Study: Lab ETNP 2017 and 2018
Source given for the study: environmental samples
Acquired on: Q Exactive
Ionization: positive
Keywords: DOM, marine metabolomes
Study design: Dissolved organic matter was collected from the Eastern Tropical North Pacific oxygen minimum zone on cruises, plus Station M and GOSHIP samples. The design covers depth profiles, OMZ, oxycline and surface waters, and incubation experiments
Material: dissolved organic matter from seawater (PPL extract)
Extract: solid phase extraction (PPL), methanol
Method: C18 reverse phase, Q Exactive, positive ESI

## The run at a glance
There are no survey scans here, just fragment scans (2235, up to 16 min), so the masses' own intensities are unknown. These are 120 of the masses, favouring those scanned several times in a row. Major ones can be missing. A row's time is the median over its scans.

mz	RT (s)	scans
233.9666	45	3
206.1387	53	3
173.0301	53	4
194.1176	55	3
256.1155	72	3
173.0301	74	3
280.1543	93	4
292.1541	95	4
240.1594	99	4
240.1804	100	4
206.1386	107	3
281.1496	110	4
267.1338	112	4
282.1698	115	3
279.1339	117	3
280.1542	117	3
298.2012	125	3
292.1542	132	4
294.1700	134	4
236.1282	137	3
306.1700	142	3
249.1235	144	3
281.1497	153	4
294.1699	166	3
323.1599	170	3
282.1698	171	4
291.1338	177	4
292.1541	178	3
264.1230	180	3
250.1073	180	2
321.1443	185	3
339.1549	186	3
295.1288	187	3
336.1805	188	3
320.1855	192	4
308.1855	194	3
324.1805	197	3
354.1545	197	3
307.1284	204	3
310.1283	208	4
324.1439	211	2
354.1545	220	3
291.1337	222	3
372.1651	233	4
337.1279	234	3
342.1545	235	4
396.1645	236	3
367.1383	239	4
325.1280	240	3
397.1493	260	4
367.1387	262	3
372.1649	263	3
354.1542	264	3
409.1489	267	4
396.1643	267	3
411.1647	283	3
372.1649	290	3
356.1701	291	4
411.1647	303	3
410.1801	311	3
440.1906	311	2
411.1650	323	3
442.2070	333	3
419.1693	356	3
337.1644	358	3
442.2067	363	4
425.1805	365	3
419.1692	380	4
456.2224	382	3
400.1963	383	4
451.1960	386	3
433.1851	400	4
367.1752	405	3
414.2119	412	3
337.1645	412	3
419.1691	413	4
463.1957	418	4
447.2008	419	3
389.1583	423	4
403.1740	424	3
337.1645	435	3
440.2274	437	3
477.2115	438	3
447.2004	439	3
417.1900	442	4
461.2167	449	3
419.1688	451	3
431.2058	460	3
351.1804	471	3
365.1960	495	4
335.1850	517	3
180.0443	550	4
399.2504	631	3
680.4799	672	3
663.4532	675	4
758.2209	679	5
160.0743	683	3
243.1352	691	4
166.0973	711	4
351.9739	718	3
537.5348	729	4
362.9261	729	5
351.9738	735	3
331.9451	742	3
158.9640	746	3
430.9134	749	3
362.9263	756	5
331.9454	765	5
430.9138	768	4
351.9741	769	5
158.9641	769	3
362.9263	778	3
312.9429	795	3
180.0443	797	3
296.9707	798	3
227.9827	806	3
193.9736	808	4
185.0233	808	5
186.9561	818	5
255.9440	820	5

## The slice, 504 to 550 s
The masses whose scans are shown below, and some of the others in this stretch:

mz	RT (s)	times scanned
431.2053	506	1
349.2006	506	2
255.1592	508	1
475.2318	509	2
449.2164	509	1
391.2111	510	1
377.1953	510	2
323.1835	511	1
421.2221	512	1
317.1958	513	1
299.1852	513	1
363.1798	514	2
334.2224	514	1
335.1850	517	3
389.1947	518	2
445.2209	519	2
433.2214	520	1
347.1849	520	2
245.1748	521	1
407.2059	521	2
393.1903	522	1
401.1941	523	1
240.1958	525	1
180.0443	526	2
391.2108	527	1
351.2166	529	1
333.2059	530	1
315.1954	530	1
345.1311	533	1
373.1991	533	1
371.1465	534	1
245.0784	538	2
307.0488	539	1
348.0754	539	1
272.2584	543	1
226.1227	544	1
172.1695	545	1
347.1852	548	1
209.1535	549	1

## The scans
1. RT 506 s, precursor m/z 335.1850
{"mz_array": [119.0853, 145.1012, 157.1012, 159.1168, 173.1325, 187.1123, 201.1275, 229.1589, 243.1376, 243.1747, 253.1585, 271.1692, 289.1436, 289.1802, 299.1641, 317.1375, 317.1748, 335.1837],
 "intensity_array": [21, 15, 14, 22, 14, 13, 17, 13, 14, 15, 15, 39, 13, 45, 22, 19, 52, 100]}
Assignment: Composition C19H27O5+; not identified further.
Peak formulas, by exact mass: m/z 119.0853 C9H11+; m/z 145.1012 C11H13+; m/z 157.1012 C12H13+; m/z 159.1168 C12H15+; m/z 173.1325 C13H17+; m/z 187.1123 C13H15O+; m/z 201.1275 C14H17O+; m/z 229.1589 C16H21O+; m/z 243.1376 C16H19O2+ loss of C3H8O3; m/z 243.1747 C17H23O+ loss of C2H4O4; m/z 253.1585 C18H21O+; m/z 271.1692 C18H23O2+ loss of CH2O2 + H2O; m/z 289.1436 C17H21O4+ loss of C2H6O; m/z 289.1802 C18H25O3+ loss of CH2O2; m/z 299.1641 C19H23O3+ loss of 2 H2O; m/z 317.1748 C19H25O4+ loss of H2O; m/z 335.1837 C19H27O5+ (precursor)

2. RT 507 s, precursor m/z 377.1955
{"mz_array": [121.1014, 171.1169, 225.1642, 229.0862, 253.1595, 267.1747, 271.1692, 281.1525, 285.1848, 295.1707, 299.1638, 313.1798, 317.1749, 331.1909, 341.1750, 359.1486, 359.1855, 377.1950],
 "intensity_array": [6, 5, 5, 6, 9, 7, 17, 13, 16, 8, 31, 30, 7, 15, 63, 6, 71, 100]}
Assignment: Ion C21H29O6+, likely [M+H]+ of C21H28O6; structure open.
Peak formulas, by exact mass: m/z 121.1014 C9H13+; m/z 171.1169 C13H15+; m/z 225.1642 C17H21+; m/z 229.0862 C14H13O3+; m/z 253.1595 C18H21O+; m/z 267.1747 C19H23O+; m/z 271.1692 C18H23O2+; m/z 285.1848 C19H25O2+ loss of C2H4O4; m/z 299.1638 C19H23O3+ loss of C2H6O3; m/z 313.1798 C20H25O3+ loss of CH2O2 + H2O; m/z 317.1749 C19H25O4+ loss of C2H4O2; m/z 331.1909 C20H27O4+ loss of CH2O2; m/z 341.1750 C21H25O4+ loss of 2 H2O; m/z 359.1855 C21H27O5+ loss of H2O; m/z 377.1950 C21H29O6+ (precursor)

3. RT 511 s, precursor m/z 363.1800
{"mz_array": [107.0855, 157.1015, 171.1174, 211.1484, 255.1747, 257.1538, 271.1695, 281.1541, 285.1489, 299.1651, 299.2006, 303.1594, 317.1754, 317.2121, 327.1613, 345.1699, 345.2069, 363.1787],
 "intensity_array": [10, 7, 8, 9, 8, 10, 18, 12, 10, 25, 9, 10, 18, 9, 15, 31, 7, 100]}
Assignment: Ion C20H27O6+, likely [M+H]+ of C20H26O6; structure open.
Peak formulas, by exact mass: m/z 107.0855 C8H11+; m/z 157.1015 C12H13+; m/z 171.1174 C13H15+; m/z 211.1484 C16H19+; m/z 255.1747 C18H23O+; m/z 257.1538 C17H21O2+; m/z 271.1695 C18H23O2+ loss of C2H4O4; m/z 281.1541 C19H21O2+; m/z 285.1489 C18H21O3+ loss of C2H6O3; m/z 299.1651 C19H23O3+ loss of CH2O2 + H2O; m/z 303.1594 C18H23O4+ loss of C2H4O2; m/z 317.1754 C19H25O4+ loss of CH2O2; m/z 345.1699 C20H25O5+ loss of H2O; m/z 363.1787 C20H27O6+ (precursor)

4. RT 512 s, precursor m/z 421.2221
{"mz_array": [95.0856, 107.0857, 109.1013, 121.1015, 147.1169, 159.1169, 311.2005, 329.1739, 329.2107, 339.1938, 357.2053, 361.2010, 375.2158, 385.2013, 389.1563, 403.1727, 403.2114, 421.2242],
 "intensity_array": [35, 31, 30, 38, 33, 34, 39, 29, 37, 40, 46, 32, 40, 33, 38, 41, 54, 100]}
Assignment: Composition C23H33O7+; not identified further.
Peak formulas, by exact mass: m/z 95.0856 C7H11+; m/z 107.0857 C8H11+; m/z 109.1013 C8H13+; m/z 121.1015 C9H13+; m/z 147.1169 C11H15+; m/z 159.1169 C12H15+; m/z 311.2005 C21H27O2+; m/z 329.1739 C20H25O4+ loss of C3H8O3; m/z 329.2107 C21H29O3+ loss of C2H4O4; m/z 357.2053 C22H29O4+ loss of CH2O2 + H2O; m/z 361.2010 C21H29O5+ loss of C2H4O2; m/z 375.2158 C22H31O5+ loss of CH2O2; m/z 385.2013 C23H29O5+ loss of 2 H2O; m/z 403.2114 C23H31O6+ loss of H2O; m/z 421.2242 C23H33O7+ (precursor)

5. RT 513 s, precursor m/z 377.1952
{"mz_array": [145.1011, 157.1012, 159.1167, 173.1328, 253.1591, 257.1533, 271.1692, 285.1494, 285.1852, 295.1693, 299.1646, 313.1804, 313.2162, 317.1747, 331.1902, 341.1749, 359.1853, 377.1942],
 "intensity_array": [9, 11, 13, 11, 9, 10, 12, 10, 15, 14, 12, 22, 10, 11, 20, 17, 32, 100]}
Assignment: Composition C21H29O6+; not identified further.
Peak formulas, by exact mass: m/z 145.1011 C11H13+; m/z 157.1012 C12H13+; m/z 159.1167 C12H15+; m/z 173.1328 C13H17+; m/z 253.1591 C18H21O+; m/z 257.1533 C17H21O2+; m/z 271.1692 C18H23O2+; m/z 285.1494 C18H21O3+ loss of C3H8O3; m/z 285.1852 C19H25O2+ loss of C2H4O4; m/z 295.1693 C20H23O2+; m/z 299.1646 C19H23O3+ loss of C2H6O3; m/z 313.1804 C20H25O3+ loss of CH2O2 + H2O; m/z 317.1747 C19H25O4+ loss of C2H4O2; m/z 331.1902 C20H27O4+ loss of CH2O2; m/z 341.1749 C21H25O4+ loss of 2 H2O; m/z 359.1853 C21H27O5+ loss of H2O; m/z 377.1942 C21H29O6+ (precursor)

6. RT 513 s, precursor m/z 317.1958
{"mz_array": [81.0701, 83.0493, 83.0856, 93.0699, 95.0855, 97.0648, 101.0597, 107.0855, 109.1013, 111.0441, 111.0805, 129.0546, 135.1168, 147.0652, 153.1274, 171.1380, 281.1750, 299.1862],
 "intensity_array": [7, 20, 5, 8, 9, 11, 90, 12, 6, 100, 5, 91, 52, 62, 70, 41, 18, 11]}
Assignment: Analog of 3-hydroxydecanoyl glutamic acid (CCCCCCCC(O)CC(=O)NC(CCC(=O)O)C(=O)O); mass difference -0.9952, +CH -N. 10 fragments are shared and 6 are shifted. Formula C16H28O6, [M+H]+. The scaffold is a hypothesis.
Peak formulas, by exact mass: m/z 81.0701 C6H9+; m/z 83.0493 C5H7O+; m/z 83.0856 C6H11+; m/z 93.0699 C7H9+; m/z 95.0855 C7H11+; m/z 97.0648 C6H9O+; m/z 101.0597 C5H9O2+; m/z 107.0855 C8H11+; m/z 109.1013 C8H13+; m/z 129.0546 C6H9O3+; m/z 135.1168 C10H15+; m/z 147.0652 C6H11O4+; m/z 153.1274 C10H17O+; m/z 281.1750 C16H25O4+ loss of 2 H2O; m/z 299.1862 C16H27O5+ loss of H2O

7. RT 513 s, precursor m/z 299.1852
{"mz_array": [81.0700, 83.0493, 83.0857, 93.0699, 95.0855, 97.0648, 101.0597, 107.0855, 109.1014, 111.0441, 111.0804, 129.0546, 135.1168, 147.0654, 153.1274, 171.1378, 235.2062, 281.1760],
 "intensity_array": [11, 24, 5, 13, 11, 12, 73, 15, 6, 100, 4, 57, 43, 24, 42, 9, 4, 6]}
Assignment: Appears at about the same time as scan 6, and together they fit one molecule, C16H28O6, as [M+H]+ there and [M+H-H2O]+ here. That would make the ion C16H27O5+.
Peak formulas, by exact mass: m/z 81.0700 C6H9+; m/z 83.0493 C5H7O+; m/z 83.0857 C6H11+; m/z 93.0699 C7H9+; m/z 95.0855 C7H11+; m/z 97.0648 C6H9O+; m/z 101.0597 C5H9O2+; m/z 107.0855 C8H11+; m/z 109.1014 C8H13+; m/z 111.0441 C6H7O2+; m/z 111.0804 C7H11O+; m/z 129.0546 C6H9O3+; m/z 135.1168 C10H15+; m/z 147.0654 C6H11O4+; m/z 153.1274 C10H17O+; m/z 171.1378 C10H19O2+

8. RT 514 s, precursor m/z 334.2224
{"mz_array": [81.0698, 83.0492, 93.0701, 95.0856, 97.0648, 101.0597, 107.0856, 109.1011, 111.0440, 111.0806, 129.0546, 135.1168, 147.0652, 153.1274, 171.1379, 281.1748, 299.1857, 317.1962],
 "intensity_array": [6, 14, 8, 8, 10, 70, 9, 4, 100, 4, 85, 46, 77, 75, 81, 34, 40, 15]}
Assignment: Comes out with scan 6, and the two masses fit one molecule, C16H28O6, as [M+H]+ there and [M+NH4]+ here. So this ion is probably C16H32NO6+.
Possible structures for C16H28O6 [M+NH4]+ (probability): O=C(O)CCCCCCCCCOC(=O)CCCCC(=O)O (in silico) 0.17; something else 0.83
Peak formulas, by exact mass: m/z 81.0698 C6H9+; m/z 83.0492 C5H7O+; m/z 93.0701 C7H9+; m/z 95.0856 C7H11+; m/z 97.0648 C6H9O+; m/z 101.0597 C5H9O2+; m/z 107.0856 C8H11+; m/z 109.1011 C8H13+; m/z 111.0440 C6H7O2+; m/z 129.0546 C6H9O3+; m/z 135.1168 C10H15+; m/z 147.0652 C6H11O4+; m/z 153.1274 C10H17O+; m/z 171.1379 C10H19O2+; m/z 281.1748 C16H25O4+ loss of 2 H2O + NH3; m/z 299.1857 C16H27O5+ loss of H2O + NH3; m/z 317.1962 C16H29O6+ loss of NH3

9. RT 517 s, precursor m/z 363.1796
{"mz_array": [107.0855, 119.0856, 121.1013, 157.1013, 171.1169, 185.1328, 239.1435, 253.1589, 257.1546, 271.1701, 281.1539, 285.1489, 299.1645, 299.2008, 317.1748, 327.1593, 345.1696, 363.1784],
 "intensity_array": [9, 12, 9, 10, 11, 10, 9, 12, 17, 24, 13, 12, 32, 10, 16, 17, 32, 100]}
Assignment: Ion C20H27O6+, likely [M+H]+ of C20H26O6; structure open.
Peak formulas, by exact mass: m/z 107.0855 C8H11+; m/z 119.0856 C9H11+; m/z 121.1013 C9H13+; m/z 157.1013 C12H13+; m/z 171.1169 C13H15+; m/z 185.1328 C14H17+; m/z 239.1435 C17H19O+; m/z 253.1589 C18H21O+; m/z 257.1546 C17H21O2+; m/z 271.1701 C18H23O2+ loss of C2H4O4; m/z 281.1539 C19H21O2+; m/z 285.1489 C18H21O3+ loss of C2H6O3; m/z 299.1645 C19H23O3+ loss of CH2O2 + H2O; m/z 317.1748 C19H25O4+ loss of CH2O2; m/z 327.1593 C20H23O4+ loss of 2 H2O; m/z 345.1696 C20H25O5+ loss of H2O; m/z 363.1784 C20H27O6+ (precursor)

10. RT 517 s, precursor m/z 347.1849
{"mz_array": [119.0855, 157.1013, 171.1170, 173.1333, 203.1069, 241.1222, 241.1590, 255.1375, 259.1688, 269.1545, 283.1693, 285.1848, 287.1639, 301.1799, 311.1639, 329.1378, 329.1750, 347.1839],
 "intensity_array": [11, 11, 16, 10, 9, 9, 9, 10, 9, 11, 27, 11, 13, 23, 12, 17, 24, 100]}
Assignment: Composition C20H27O5+; not identified further.
Peak formulas, by exact mass: m/z 119.0855 C9H11+; m/z 157.1013 C12H13+; m/z 171.1170 C13H15+; m/z 173.1333 C13H17+; m/z 203.1069 C13H15O2+; m/z 241.1222 C16H17O2+; m/z 241.1590 C17H21O+; m/z 255.1375 C17H19O2+ loss of C3H8O3; m/z 259.1688 C17H23O2+ loss of C3H4O3; m/z 269.1545 C18H21O2+ loss of C2H6O3; m/z 283.1693 C19H23O2+ loss of CH2O2 + H2O; m/z 285.1848 C19H25O2+ loss of CH2O3; m/z 287.1639 C18H23O3+ loss of C2H4O2; m/z 301.1799 C19H25O3+ loss of CH2O2; m/z 311.1639 C20H23O3+ loss of 2 H2O; m/z 329.1750 C20H25O4+ loss of H2O; m/z 347.1839 C20H27O5+ (precursor)

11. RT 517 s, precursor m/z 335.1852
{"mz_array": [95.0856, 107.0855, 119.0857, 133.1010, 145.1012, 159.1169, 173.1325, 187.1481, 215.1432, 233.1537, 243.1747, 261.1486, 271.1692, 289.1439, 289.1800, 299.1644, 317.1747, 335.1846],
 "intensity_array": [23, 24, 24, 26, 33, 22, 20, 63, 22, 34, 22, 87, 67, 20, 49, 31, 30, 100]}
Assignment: Composition C19H27O5+; not identified further.
Peak formulas, by exact mass: m/z 95.0856 C7H11+; m/z 107.0855 C8H11+; m/z 119.0857 C9H11+; m/z 133.1010 C10H13+; m/z 145.1012 C11H13+; m/z 159.1169 C12H15+; m/z 173.1325 C13H17+; m/z 187.1481 C14H19+; m/z 215.1432 C15H19O+; m/z 233.1537 C15H21O2+; m/z 243.1747 C17H23O+ loss of C2H4O4; m/z 261.1486 C16H21O3+ loss of C3H6O2; m/z 271.1692 C18H23O2+ loss of CH2O2 + H2O; m/z 289.1439 C17H21O4+ loss of C2H6O; m/z 289.1800 C18H25O3+ loss of CH2O2; m/z 299.1644 C19H23O3+ loss of 2 H2O; m/z 317.1747 C19H25O4+ loss of H2O; m/z 335.1846 C19H27O5+ (precursor)

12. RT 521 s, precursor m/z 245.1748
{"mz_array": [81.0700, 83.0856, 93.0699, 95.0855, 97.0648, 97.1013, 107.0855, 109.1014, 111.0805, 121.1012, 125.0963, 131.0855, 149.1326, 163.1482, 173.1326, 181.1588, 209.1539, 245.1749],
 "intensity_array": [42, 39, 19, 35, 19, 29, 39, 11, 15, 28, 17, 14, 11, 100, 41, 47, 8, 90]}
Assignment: Level 3: C13H24O4 | [M+H]+ | Brassylic acid or isomer | O=C(O)CCCCCCCCCCCC(=O)O Lipid shorthand: FA 13:1;O2. The spectrum does not place double bonds or branches.
Peak formulas, by exact mass: m/z 81.0700 C6H9+; m/z 83.0856 C6H11+; m/z 93.0699 C7H9+; m/z 95.0855 C7H11+; m/z 97.0648 C6H9O+; m/z 97.1013 C7H13+; m/z 107.0855 C8H11+; m/z 109.1014 C8H13+; m/z 111.0805 C7H11O+; m/z 121.1012 C9H13+; m/z 125.0963 C8H13O+; m/z 131.0855 C10H11+; m/z 149.1326 C11H17+; m/z 163.1482 C12H19+; m/z 173.1326 C13H17+; m/z 181.1588 C12H21O+ loss of CH2O2 + H2O; m/z 209.1539 C13H21O2+ loss of 2 H2O; m/z 245.1749 C13H25O4+ (precursor)

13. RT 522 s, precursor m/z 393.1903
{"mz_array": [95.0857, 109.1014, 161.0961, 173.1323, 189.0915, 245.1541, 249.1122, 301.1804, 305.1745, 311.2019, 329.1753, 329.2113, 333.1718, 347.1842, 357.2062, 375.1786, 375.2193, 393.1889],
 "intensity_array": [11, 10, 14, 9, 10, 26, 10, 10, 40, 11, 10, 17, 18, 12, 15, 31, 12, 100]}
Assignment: Composition C21H29O7+; not identified further.
Peak formulas, by exact mass: m/z 95.0857 C7H11+; m/z 109.1014 C8H13+; m/z 161.0961 C11H13O+; m/z 173.1323 C13H17+; m/z 189.0915 C12H13O2+; m/z 245.1541 C16H21O2+; m/z 249.1122 C14H17O4+; m/z 301.1804 C19H25O3+ loss of C2H4O4; m/z 305.1745 C18H25O4+ loss of C3H4O3; m/z 329.1753 C20H25O4+ loss of CH2O2 + H2O; m/z 393.1889 C21H29O7+ (precursor)

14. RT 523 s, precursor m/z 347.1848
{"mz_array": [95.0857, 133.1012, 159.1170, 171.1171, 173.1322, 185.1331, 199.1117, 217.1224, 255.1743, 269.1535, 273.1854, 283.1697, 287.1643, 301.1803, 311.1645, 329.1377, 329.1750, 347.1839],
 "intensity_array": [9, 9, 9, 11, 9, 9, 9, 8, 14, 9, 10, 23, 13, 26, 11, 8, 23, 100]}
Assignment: Composition C20H27O5+; not identified further.
Peak formulas, by exact mass: m/z 95.0857 C7H11+; m/z 133.1012 C10H13+; m/z 159.1170 C12H15+; m/z 171.1171 C13H15+; m/z 173.1322 C13H17+; m/z 185.1331 C14H17+; m/z 199.1117 C14H15O+; m/z 217.1224 C14H17O2+; m/z 255.1743 C18H23O+ loss of C2H4O4; m/z 269.1535 C18H21O2+ loss of C2H6O3; m/z 273.1854 C18H25O2+ loss of C2H2O3; m/z 283.1697 C19H23O2+ loss of CH2O2 + H2O; m/z 287.1643 C18H23O3+ loss of C2H4O2; m/z 301.1803 C19H25O3+ loss of CH2O2; m/z 311.1645 C20H23O3+ loss of 2 H2O; m/z 329.1750 C20H25O4+ loss of H2O; m/z 347.1839 C20H27O5+ (precursor)

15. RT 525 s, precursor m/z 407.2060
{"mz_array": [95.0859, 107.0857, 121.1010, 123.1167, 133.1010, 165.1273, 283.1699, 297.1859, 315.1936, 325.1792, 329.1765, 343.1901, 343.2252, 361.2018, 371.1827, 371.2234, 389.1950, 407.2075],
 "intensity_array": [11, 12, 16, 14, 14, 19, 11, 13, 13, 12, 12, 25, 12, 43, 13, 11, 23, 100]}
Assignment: Ion C22H31O7+, likely [M+H]+ of C22H30O7; structure open.
Possible structures for C22H30O7 [M+H]+ (probability): Laxiflorolide B, CC1CC(O)(C2CCC3C(C2)C(=O)C(O)C2C(C)(C)C4CC(=O)C32CO4)C(=O)O1 0.04; COC1=C(C)C2(O)CC(=O)OC3CC4C(C)CC(O)C(=O)C4(C)C(C)(C1=O)C32C 0.04; COC1=CC(C)C2CC3OC(O)C(O)C4C(C)=C(OC)C(=O)C(C2(C)C1=O)C34C 0.03; something else 0.89
Peak formulas, by exact mass: m/z 95.0859 C7H11+; m/z 107.0857 C8H11+; m/z 121.1010 C9H13+; m/z 123.1167 C9H15+; m/z 133.1010 C10H13+; m/z 165.1273 C11H17O+; m/z 283.1699 C19H23O2+; m/z 297.1859 C20H25O2+; m/z 325.1792 C21H25O3+; m/z 343.1901 C21H27O4+ loss of CH2O2 + H2O; m/z 361.2018 C21H29O5+ loss of CH2O2; m/z 389.1950 C22H29O6+ loss of H2O; m/z 407.2075 C22H31O7+ (precursor)

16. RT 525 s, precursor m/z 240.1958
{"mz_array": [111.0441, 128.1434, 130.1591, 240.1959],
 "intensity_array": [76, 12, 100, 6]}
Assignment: Ion C14H26NO2+, likely [M+H]+ of C14H25NO2; structure open.
Possible structures for C14H25NO2 [M+H]+ (probability): [5-[(octylamino)methyl]furan-2-yl]methanol, CCCCCCCCNCc1ccc(CO)o1 0.45; [5-[(dibutylamino)methyl]furan-2-yl]methanol, CCCCN(CCCC)Cc1ccc(CO)o1 0.24; [5-[[bis(2-methylpropyl)amino]methyl]furan-2-yl]methanol, CC(C)CN(Cc1ccc(CO)o1)CC(C)C 0.04; something else 0.27
Peak formulas, by exact mass: m/z 111.0441 C6H7O2+; m/z 128.1434 C8H18N+; m/z 130.1591 C8H20N+; m/z 240.1959 C14H26NO2+ (precursor)

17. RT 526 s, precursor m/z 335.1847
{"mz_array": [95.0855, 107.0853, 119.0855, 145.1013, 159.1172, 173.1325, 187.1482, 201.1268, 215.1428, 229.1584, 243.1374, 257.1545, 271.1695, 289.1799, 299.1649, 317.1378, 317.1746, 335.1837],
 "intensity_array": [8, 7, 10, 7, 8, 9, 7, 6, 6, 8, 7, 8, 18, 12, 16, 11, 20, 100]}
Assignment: Composition C19H27O5+; not identified further.
Peak formulas, by exact mass: m/z 95.0855 C7H11+; m/z 107.0853 C8H11+; m/z 119.0855 C9H11+; m/z 145.1013 C11H13+; m/z 159.1172 C12H15+; m/z 173.1325 C13H17+; m/z 187.1482 C14H19+; m/z 201.1268 C14H17O+; m/z 215.1428 C15H19O+; m/z 229.1584 C16H21O+; m/z 243.1374 C16H19O2+ loss of C3H8O3; m/z 257.1545 C17H21O2+ loss of C2H6O3; m/z 271.1695 C18H23O2+ loss of CH2O2 + H2O; m/z 289.1799 C18H25O3+ loss of CH2O2; m/z 299.1649 C19H23O3+ loss of 2 H2O; m/z 317.1746 C19H25O4+ loss of H2O; m/z 335.1837 C19H27O5+ (precursor)

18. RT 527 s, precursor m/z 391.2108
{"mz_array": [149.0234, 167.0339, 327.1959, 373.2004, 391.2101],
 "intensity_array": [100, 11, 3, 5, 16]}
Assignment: Composition C22H31O6+; not identified further.
Peak formulas, by exact mass: m/z 149.0234 C8H5O3+; m/z 167.0339 C8H7O4+; m/z 373.2004 C22H29O5+ loss of H2O; m/z 391.2101 C22H31O6+ (precursor)

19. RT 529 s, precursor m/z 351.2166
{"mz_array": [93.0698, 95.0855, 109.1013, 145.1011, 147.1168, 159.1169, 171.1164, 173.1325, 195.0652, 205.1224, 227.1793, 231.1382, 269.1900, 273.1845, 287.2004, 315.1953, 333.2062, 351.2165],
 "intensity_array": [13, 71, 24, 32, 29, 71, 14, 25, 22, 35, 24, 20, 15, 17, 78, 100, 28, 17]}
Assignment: Ion C20H31O5+, likely [M+H]+ of C20H30O5; structure open.
Peak formulas, by exact mass: m/z 93.0698 C7H9+; m/z 95.0855 C7H11+; m/z 109.1013 C8H13+; m/z 145.1011 C11H13+; m/z 147.1168 C11H15+; m/z 159.1169 C12H15+; m/z 171.1164 C13H15+; m/z 173.1325 C13H17+; m/z 195.0652 C10H11O4+; m/z 205.1224 C13H17O2+; m/z 227.1793 C17H23+; m/z 231.1382 C15H19O2+; m/z 269.1900 C19H25O+; m/z 273.1845 C18H25O2+ loss of C2H6O3; m/z 287.2004 C19H27O2+ loss of CH2O2 + H2O; m/z 315.1953 C20H27O3+ loss of 2 H2O; m/z 333.2062 C20H29O4+ loss of H2O; m/z 351.2165 C20H31O5+ (precursor)

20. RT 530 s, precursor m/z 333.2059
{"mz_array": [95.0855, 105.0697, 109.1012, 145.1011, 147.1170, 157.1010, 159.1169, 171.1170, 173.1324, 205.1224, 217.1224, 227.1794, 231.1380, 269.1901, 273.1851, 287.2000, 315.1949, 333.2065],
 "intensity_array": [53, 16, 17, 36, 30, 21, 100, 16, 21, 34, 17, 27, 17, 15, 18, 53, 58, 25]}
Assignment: Comes out with scan 19, and the two masses fit one molecule, C20H30O5, as [M+H]+ there and [M+H-H2O]+ here. So this ion is probably C20H29O4+.
Peak formulas, by exact mass: m/z 95.0855 C7H11+; m/z 105.0697 C8H9+; m/z 109.1012 C8H13+; m/z 145.1011 C11H13+; m/z 147.1170 C11H15+; m/z 157.1010 C12H13+; m/z 159.1169 C12H15+; m/z 171.1170 C13H15+; m/z 173.1324 C13H17+; m/z 205.1224 C13H17O2+; m/z 217.1224 C14H17O2+; m/z 227.1794 C17H23+; m/z 231.1380 C15H19O2+; m/z 269.1901 C19H25O+ loss of CH2O2 + H2O; m/z 273.1851 C18H25O2+ loss of C2H4O2; m/z 287.2000 C19H27O2+ loss of CH2O2; m/z 315.1949 C20H27O3+ loss of H2O; m/z 333.2065 C20H29O4+ (precursor)

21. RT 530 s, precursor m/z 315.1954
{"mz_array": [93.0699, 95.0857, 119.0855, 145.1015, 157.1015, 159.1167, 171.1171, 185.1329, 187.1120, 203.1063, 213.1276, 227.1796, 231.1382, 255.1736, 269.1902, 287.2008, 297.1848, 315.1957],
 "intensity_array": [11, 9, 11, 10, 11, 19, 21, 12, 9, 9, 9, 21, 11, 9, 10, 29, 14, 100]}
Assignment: Appears at about the same time as scan 19, and together they fit one molecule, C20H30O5, as [M+H]+ there and [M+H-2H2O]+ here. So this ion is probably C20H27O3+.
Peak formulas, by exact mass: m/z 93.0699 C7H9+; m/z 95.0857 C7H11+; m/z 119.0855 C9H11+; m/z 145.1015 C11H13+; m/z 157.1015 C12H13+; m/z 159.1167 C12H15+; m/z 171.1171 C13H15+; m/z 185.1329 C14H17+; m/z 187.1120 C13H15O+; m/z 203.1063 C13H15O2+; m/z 213.1276 C15H17O+; m/z 227.1796 C17H23+ loss of C3H4O3; m/z 231.1382 C15H19O2+ loss of C5H8O; m/z 255.1736 C18H23O+ loss of C2H4O2; m/z 269.1902 C19H25O+ loss of CH2O2; m/z 287.2008 C19H27O2+ loss of CO; m/z 297.1848 C20H25O2+ loss of H2O; m/z 315.1957 C20H27O3+ (precursor)

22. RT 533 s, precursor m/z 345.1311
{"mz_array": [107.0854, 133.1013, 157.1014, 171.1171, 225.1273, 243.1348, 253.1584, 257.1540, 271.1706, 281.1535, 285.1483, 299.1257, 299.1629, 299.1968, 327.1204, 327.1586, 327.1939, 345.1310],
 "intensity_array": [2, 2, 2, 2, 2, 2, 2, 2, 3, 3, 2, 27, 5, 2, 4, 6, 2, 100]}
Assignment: Best ion formula, uncertain: C17H22NaO6+.
Peak formulas, by exact mass: m/z 107.0854 C8H11+; m/z 133.1013 C10H13+; m/z 157.1014 C12H13+; m/z 171.1171 C13H15+; m/z 225.1273 C16H17O+; m/z 243.1348 C14H20NaO2+; m/z 299.1257 C16H20NaO4+ loss of CH2O2; m/z 327.1204 C17H20NaO5+ loss of H2O; m/z 345.1310 C17H22NaO6+ (precursor)

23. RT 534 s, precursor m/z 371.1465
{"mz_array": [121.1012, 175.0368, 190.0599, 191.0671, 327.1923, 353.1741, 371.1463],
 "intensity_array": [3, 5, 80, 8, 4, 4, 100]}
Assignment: Ion C19H24NaO6+, likely [M+Na]+ of C19H24O6; structure open.
Peak formulas, by exact mass: m/z 175.0368 C8H8NaO3+; m/z 190.0599 C9H11NaO3+•; m/z 191.0671 C9H12NaO3+; m/z 371.1463 C19H24NaO6+ (precursor)

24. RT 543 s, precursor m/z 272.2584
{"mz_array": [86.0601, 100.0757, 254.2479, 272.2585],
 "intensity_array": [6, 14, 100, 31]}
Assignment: Ion C16H34NO2+, likely [M+H]+ of C16H33NO2; structure open.
Possible structures for C16H33NO2 [M+H]+ (probability): CCCCCCCCCCCCN1CCOC(O)C1 (in silico) 0.11; something else 0.89
Peak formulas, by exact mass: m/z 86.0601 C4H8NO+; m/z 100.0757 C5H10NO+; m/z 254.2479 C16H32NO+ loss of H2O; m/z 272.2585 C16H34NO2+ (precursor)

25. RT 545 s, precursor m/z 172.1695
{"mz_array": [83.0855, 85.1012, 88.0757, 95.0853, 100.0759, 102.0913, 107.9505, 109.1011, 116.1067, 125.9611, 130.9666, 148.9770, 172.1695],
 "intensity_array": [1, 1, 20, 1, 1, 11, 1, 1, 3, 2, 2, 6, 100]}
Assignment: Ion C10H22NO+, likely [M+H]+ of C10H21NO; structure open.
Possible structures for C10H21NO [M+H]+ (probability): Decanamide, CCCCCCCCCC(N)=O 0.12; N,N-Dimethyloctanamide, CCCCCCCC(=O)N(C)C 0.07; something else 0.81
Peak formulas, by exact mass: m/z 85.1012 C6H13+ loss of C4H9NO; m/z 88.0757 C4H10NO+ loss of C6H12; m/z 102.0913 C5H12NO+ loss of C5H10; m/z 109.1011 C8H13+; m/z 116.1067 C6H14NO+ loss of C4H8; m/z 172.1695 C10H22NO+ (precursor)

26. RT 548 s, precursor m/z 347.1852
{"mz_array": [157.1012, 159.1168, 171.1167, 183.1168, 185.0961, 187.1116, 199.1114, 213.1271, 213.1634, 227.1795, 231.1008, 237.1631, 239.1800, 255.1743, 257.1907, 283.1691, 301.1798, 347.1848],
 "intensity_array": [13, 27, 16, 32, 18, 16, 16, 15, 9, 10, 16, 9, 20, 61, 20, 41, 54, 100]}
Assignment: Composition C20H27O5+; not identified further.
Peak formulas, by exact mass: m/z 157.1012 C12H13+; m/z 159.1168 C12H15+; m/z 171.1167 C13H15+; m/z 183.1168 C14H15+; m/z 185.0961 C13H13O+; m/z 187.1116 C13H15O+; m/z 199.1114 C14H15O+; m/z 213.1271 C15H17O+; m/z 213.1634 C16H21+; m/z 227.1795 C17H23+; m/z 231.1008 C14H15O3+; m/z 237.1631 C18H21+; m/z 239.1800 C18H23+; m/z 255.1743 C18H23O+ loss of C2H4O4; m/z 257.1907 C18H25O+ loss of C2H2O4; m/z 283.1691 C19H23O2+ loss of CH2O2 + H2O; m/z 301.1798 C19H25O3+ loss of CH2O2; m/z 347.1848 C20H27O5+ (precursor)

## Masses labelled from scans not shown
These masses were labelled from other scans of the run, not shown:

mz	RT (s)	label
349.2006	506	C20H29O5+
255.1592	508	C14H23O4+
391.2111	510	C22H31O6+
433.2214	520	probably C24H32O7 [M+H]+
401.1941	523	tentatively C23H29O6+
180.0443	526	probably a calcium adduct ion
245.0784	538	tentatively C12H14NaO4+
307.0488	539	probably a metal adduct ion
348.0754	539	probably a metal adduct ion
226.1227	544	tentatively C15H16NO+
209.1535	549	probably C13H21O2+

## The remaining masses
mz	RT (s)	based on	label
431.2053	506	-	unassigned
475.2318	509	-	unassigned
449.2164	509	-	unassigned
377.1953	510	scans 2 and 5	probably C21H28O6 [M+H]+
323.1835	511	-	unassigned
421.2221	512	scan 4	C23H33O7+
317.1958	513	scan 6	probably C16H28O6 [M+H]+
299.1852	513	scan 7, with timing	probably [M+H-H2O]+ of the molecule that gives 317.1958 (C16H28O6)
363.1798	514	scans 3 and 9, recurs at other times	probably C20H26O6 [M+H]+ (perhaps background, or a peak's tail)
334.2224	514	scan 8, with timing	probably [M+NH4]+ of the molecule that gives 317.1958 (C16H28O6)
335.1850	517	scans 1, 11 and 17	C19H27O5+
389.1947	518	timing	probably [M+H-H2O]+ of the molecule that gives 407.2059 (C22H30O7)
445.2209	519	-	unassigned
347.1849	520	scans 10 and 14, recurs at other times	C20H27O5+ (perhaps background, or a peak's tail)
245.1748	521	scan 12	tentatively Brassylic acid or an isomer, C13H24O4 [M+H]+, usually a lab contaminant
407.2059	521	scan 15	probably C22H30O7 [M+H]+
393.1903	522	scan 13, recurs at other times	C21H29O7+ (perhaps background, or a peak's tail)
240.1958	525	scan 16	probably C14H25NO2 [M+H]+
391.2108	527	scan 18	C22H31O6+
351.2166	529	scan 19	probably C20H30O5 [M+H]+
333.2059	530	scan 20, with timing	probably [M+H-H2O]+ of the molecule that gives 351.2166 (C20H30O5)
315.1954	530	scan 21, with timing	probably [M+H-2H2O]+ of the molecule that gives 351.2166 (C20H30O5)
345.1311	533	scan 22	tentatively C17H22NaO6+
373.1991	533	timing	probably [M+Na]+ of the molecule that gives 351.2166 (C20H30O5)
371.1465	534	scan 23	probably C19H24O6 [M+Na]+
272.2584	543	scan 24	probably C16H33NO2 [M+H]+
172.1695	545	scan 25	probably C10H21NO [M+H]+
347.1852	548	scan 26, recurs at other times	C20H27O5+ (perhaps background, or a peak's tail)

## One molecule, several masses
- At 513 s, 3 masses probably come from one molecule, C16H28O6: 317.1958 [M+H]+, 334.2224 [M+NH4]+ and 299.1852 [M+H-H2O]+.
- At 521 s, 2 masses probably come from one molecule, C22H30O7: 407.2059 [M+H]+ and 389.1947 [M+H-H2O]+.
- At 529 s, 4 masses probably come from one molecule, C20H30O5: 351.2166 [M+H]+, 373.1991 [M+Na]+, 333.2059 [M+H-H2O]+ and 315.1954 [M+H-2H2O]+.